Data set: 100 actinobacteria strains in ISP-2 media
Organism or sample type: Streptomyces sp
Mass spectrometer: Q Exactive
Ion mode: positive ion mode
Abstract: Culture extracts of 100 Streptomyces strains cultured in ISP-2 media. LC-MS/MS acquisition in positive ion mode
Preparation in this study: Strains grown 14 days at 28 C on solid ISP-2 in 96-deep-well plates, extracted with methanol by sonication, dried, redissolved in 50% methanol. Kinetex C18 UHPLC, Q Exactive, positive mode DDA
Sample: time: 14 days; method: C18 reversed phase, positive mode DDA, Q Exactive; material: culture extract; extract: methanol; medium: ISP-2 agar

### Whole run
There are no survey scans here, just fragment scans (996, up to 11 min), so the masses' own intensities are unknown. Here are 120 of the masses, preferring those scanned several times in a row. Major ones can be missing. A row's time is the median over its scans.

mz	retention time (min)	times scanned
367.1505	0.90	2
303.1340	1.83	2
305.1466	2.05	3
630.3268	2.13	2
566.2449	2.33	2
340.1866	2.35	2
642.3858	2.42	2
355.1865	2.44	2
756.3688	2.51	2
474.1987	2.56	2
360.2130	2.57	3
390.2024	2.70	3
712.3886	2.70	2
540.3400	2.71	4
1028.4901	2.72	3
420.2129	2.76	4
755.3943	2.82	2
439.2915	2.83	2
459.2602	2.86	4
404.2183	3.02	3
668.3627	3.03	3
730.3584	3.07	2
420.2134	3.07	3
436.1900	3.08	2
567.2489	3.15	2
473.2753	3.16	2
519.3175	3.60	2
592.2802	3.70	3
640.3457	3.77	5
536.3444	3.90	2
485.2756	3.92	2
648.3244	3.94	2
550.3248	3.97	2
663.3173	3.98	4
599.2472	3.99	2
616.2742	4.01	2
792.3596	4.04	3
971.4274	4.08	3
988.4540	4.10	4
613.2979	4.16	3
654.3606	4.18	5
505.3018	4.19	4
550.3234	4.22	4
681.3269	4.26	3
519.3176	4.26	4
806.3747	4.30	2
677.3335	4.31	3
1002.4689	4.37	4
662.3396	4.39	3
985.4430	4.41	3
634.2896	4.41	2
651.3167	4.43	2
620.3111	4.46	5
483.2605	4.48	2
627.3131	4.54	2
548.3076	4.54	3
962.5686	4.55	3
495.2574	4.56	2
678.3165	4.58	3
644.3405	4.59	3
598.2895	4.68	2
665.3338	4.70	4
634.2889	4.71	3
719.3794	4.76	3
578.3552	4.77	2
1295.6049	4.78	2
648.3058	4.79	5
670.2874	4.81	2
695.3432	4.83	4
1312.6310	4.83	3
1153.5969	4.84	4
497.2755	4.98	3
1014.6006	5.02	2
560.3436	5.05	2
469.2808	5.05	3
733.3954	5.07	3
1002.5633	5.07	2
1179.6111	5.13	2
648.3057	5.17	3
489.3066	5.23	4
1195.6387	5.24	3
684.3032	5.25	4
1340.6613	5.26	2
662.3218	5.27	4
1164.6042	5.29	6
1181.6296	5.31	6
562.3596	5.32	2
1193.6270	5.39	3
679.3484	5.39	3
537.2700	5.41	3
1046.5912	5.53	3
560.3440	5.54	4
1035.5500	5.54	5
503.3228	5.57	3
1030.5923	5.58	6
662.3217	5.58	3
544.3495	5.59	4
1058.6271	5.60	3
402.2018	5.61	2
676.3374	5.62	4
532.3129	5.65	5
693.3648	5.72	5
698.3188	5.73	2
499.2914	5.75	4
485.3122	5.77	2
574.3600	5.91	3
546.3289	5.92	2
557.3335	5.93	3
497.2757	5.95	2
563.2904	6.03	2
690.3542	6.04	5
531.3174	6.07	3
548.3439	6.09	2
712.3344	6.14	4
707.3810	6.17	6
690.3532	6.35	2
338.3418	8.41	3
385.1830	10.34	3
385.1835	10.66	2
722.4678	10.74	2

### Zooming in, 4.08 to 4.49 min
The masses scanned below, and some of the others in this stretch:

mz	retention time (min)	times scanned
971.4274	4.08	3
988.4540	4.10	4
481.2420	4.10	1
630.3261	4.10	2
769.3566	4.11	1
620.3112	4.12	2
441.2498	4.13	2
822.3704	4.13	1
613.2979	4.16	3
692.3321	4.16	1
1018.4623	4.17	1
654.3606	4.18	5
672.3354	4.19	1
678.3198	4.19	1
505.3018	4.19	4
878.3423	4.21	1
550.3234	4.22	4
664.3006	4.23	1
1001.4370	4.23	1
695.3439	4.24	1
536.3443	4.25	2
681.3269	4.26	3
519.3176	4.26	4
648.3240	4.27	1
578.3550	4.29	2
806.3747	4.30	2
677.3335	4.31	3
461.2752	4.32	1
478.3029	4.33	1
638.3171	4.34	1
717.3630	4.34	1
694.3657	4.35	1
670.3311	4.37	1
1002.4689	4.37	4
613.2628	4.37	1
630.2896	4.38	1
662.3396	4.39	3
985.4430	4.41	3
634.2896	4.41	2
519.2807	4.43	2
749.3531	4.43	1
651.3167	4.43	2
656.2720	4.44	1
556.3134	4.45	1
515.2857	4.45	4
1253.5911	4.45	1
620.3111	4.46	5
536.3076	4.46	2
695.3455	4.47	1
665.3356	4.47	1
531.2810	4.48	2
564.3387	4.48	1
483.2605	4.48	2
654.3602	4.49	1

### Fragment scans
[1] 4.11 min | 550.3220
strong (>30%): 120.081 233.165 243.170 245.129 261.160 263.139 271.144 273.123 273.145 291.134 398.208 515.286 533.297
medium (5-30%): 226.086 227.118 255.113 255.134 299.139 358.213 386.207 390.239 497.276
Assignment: C27H44N5O7+; most likely C27H40N4O7 as [M+NH4]+. No structure assigned.

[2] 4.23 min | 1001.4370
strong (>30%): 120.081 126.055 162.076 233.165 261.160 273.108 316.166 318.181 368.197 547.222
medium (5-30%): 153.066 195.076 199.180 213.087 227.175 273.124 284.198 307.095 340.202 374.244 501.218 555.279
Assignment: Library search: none. Formula: undetermined. By mass alone: 153.066 C7H9N2O2+, 126.055 C6H8NO2+.

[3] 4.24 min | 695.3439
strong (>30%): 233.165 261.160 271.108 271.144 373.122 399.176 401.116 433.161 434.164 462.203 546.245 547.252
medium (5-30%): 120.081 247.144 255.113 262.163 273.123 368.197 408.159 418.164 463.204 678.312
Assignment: Best ion formula, uncertain: C32H51N6O9S+. This ion alone may not settle the call.

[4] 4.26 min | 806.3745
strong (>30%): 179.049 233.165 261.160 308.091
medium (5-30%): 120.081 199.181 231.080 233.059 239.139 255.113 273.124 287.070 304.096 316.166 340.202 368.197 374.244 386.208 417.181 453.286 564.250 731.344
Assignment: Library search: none. Formula: undetermined. Mass differences fit C2H5NO2 to 731.344.

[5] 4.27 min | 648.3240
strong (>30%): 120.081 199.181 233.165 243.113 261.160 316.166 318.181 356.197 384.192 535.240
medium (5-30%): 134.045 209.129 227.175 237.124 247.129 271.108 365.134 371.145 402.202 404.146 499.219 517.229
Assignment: Best ion formula, uncertain: C31H46N5O10+.

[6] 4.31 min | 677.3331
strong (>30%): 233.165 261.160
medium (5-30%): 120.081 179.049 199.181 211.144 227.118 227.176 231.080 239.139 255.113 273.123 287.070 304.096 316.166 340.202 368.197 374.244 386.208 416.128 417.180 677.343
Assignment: Best ion formula, uncertain: C32H49N6O8S+.

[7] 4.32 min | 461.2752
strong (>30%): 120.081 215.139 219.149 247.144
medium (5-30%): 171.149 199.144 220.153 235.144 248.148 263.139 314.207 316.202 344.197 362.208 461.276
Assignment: C24H37N4O5+; most likely C24H36N4O5 as [M+H]+. No structure assigned.

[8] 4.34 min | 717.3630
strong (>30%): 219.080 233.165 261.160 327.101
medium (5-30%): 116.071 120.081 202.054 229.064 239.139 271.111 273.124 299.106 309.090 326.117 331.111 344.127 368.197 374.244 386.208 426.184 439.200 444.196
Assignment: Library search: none. Formula: undetermined. By mass alone: 116.071 C5H10NO2+.

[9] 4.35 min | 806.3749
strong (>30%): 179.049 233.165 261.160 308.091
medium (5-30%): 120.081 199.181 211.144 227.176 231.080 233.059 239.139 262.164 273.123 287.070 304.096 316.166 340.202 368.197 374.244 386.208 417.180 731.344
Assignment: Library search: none. Formula: undetermined. Mass differences fit C2H5NO2 to 731.344.

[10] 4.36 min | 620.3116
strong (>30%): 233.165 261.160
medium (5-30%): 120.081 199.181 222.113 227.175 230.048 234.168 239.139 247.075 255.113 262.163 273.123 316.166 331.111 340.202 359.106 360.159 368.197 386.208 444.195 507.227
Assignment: C30H46N5O7S+; most likely C30H45N5O7S as [M+H]+. No structure assigned.

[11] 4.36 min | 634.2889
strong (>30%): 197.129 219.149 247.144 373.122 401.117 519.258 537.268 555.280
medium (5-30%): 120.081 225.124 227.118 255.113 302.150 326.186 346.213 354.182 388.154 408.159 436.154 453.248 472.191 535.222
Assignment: C30H44N5O8S+; most likely C30H43N5O8S as [M+H]+. No structure assigned.

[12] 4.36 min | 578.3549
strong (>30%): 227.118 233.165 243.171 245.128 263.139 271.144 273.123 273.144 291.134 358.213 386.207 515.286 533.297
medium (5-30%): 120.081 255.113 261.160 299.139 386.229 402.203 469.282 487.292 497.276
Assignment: C29H48N5O7+; most likely C29H47N5O7 as [M+H]+. No structure assigned. A better scan would help confirm this.

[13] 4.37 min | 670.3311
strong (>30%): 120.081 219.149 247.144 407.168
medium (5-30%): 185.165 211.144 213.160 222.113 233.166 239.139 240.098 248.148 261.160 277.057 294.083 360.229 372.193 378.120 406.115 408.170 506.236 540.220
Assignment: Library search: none. Formula: undetermined.

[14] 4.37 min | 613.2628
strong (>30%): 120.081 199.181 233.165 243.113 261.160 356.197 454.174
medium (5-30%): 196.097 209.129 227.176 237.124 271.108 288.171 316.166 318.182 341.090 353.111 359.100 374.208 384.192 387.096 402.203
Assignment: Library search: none. Tentative formulas, best first: C27H42N4O10P+ 0.21.

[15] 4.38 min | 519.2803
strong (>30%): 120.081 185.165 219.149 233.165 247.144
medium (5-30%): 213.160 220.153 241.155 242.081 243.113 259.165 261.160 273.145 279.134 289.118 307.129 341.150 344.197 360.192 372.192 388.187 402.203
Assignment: C26H39N4O7+; most likely C26H38N4O7 as [M+H]+. No structure assigned.

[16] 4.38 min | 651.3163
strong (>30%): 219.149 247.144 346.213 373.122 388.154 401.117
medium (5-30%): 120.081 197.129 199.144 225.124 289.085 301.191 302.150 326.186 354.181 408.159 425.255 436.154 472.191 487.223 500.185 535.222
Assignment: Comes out with scan 11, and the two masses fit one molecule, C30H43N5O8S, as [M+H]+ there and [M+NH4]+ here. That would make the ion C30H47N6O8S+.

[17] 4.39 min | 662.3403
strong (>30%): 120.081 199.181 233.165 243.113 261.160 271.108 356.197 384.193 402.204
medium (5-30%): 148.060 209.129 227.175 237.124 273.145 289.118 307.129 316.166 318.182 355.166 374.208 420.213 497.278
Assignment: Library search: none. Formula: undetermined.

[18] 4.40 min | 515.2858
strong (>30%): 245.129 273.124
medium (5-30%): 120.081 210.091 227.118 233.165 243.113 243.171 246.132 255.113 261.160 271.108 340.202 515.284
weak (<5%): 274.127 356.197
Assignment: C27H39N4O6+; most likely C27H38N4O6 as [M+H]+. No structure assigned.

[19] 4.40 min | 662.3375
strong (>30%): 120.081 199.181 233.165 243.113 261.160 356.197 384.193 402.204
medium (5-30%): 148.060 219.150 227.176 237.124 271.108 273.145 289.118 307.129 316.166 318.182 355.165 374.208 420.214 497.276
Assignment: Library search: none. Formula: undetermined.

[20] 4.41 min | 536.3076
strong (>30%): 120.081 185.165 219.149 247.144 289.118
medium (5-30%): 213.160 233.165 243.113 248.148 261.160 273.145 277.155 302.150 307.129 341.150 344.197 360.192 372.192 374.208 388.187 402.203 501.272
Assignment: Appears at about the same time as scan 15, and the two masses fit one molecule, C26H38N4O7, as [M+H]+ there and [M+NH4]+ here. So this ion is probably C26H42N5O7+.

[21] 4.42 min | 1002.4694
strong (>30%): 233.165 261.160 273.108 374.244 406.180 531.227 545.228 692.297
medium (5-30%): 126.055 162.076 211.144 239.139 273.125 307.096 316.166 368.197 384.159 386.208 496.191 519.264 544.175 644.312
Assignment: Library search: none. Formula: undetermined. By mass alone: 126.055 C6H8NO2+.

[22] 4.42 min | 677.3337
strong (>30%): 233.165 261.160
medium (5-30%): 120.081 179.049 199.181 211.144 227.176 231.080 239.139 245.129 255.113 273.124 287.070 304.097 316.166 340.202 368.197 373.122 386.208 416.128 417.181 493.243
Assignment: Best ion formula, uncertain: C32H49N6O8S+.

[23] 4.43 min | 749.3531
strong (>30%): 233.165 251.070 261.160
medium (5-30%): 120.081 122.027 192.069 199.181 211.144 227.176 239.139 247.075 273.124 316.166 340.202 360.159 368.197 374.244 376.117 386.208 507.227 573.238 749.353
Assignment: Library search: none. Tentative formulas, best first: C43H49N4O8+ 0.11.

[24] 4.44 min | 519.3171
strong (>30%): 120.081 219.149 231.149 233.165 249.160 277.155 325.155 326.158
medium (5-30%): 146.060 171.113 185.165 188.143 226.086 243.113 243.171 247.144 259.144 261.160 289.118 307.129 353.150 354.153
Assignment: C27H43N4O6+; most likely C27H42N4O6 as [M+H]+. No structure assigned. A better scan would help confirm this.

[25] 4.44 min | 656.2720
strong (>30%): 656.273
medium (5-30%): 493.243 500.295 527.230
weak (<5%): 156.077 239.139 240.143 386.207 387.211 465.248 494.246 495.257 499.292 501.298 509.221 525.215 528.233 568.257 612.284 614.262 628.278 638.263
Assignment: Comes out with scan 11, and the two masses fit one molecule, C30H43N5O8S, as [M+H]+ there and [M+Na]+ here. That would make the ion C30H43N5NaO8S+.

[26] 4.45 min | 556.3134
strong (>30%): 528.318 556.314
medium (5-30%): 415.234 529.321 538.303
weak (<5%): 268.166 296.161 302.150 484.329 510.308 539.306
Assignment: Best ion formula, uncertain: C29H42N5O6+.

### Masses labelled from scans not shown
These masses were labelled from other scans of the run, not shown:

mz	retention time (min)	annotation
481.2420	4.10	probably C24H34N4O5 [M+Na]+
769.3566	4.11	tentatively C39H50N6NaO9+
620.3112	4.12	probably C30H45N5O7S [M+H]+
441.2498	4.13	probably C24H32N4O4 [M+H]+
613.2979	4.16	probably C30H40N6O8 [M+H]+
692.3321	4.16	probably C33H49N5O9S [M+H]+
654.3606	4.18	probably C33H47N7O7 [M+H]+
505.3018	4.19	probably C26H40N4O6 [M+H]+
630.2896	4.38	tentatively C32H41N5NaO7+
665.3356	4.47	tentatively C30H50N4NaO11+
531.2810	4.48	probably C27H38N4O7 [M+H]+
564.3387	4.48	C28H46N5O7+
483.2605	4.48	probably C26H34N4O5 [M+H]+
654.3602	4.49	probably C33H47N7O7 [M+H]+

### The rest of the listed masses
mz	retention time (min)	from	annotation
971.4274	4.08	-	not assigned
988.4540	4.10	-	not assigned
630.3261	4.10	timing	probably [M+NH4]+ of the molecule that gives 613.2979 (C30H40N6O8)
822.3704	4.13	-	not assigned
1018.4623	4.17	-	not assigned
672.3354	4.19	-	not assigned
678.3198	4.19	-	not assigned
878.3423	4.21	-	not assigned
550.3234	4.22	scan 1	probably C27H40N4O7 [M+NH4]+
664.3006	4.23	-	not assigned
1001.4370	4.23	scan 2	not assigned
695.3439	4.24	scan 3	tentatively C32H51N6O9S+
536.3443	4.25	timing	probably [M+NH4]+ of the molecule that gives 519.3176 (C27H42N4O6)
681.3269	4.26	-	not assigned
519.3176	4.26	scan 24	probably C27H42N4O6 [M+H]+
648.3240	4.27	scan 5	tentatively C31H46N5O10+
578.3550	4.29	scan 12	probably C29H47N5O7 [M+H]+
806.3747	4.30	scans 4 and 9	not assigned
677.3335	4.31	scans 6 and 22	tentatively C32H49N6O8S+
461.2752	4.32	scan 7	probably C24H36N4O5 [M+H]+
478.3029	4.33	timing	probably [M+NH4]+ of the molecule that gives 461.2752 (C24H36N4O5)
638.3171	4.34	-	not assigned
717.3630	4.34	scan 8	not assigned
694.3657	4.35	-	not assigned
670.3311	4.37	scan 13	not assigned
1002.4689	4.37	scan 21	not assigned
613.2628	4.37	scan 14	not assigned
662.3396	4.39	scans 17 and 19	not assigned
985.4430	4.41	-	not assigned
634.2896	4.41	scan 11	probably C30H43N5O8S [M+H]+
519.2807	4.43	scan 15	probably C26H38N4O7 [M+H]+
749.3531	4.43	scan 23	not assigned
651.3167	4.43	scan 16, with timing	probably [M+NH4]+ of the molecule that gives 634.2896 (C30H43N5O8S)
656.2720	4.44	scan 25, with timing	probably [M+Na]+ of the molecule that gives 634.2896 (C30H43N5O8S)
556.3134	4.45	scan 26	tentatively C29H42N5O6+
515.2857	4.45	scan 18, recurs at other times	probably C27H38N4O6 [M+H]+ (perhaps background, or a peak's tail)
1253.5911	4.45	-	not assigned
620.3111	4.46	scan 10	probably C30H45N5O7S [M+H]+
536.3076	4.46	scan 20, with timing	probably [M+NH4]+ of the molecule that gives 519.2807 (C26H38N4O7)
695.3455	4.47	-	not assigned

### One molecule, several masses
- At 4.16 min, 2 masses probably come from one molecule, C30H40N6O8: 613.2979 [M+H]+ and 630.3261 [M+NH4]+.
- At 4.26 min, 2 masses probably come from one molecule, C27H42N4O6: 519.3176 [M+H]+ and 536.3443 [M+NH4]+.
- At 4.32 min, 2 masses probably come from one molecule, C24H36N4O5: 461.2752 [M+H]+ and 478.3029 [M+NH4]+.
- At 4.41 min, 3 masses probably come from one molecule, C30H43N5O8S: 634.2896 [M+H]+, 656.2720 [M+Na]+ and 651.3167 [M+NH4]+.
- At 4.43 min, 2 masses probably come from one molecule, C26H38N4O7: 519.2807 [M+H]+ and 536.3076 [M+NH4]+.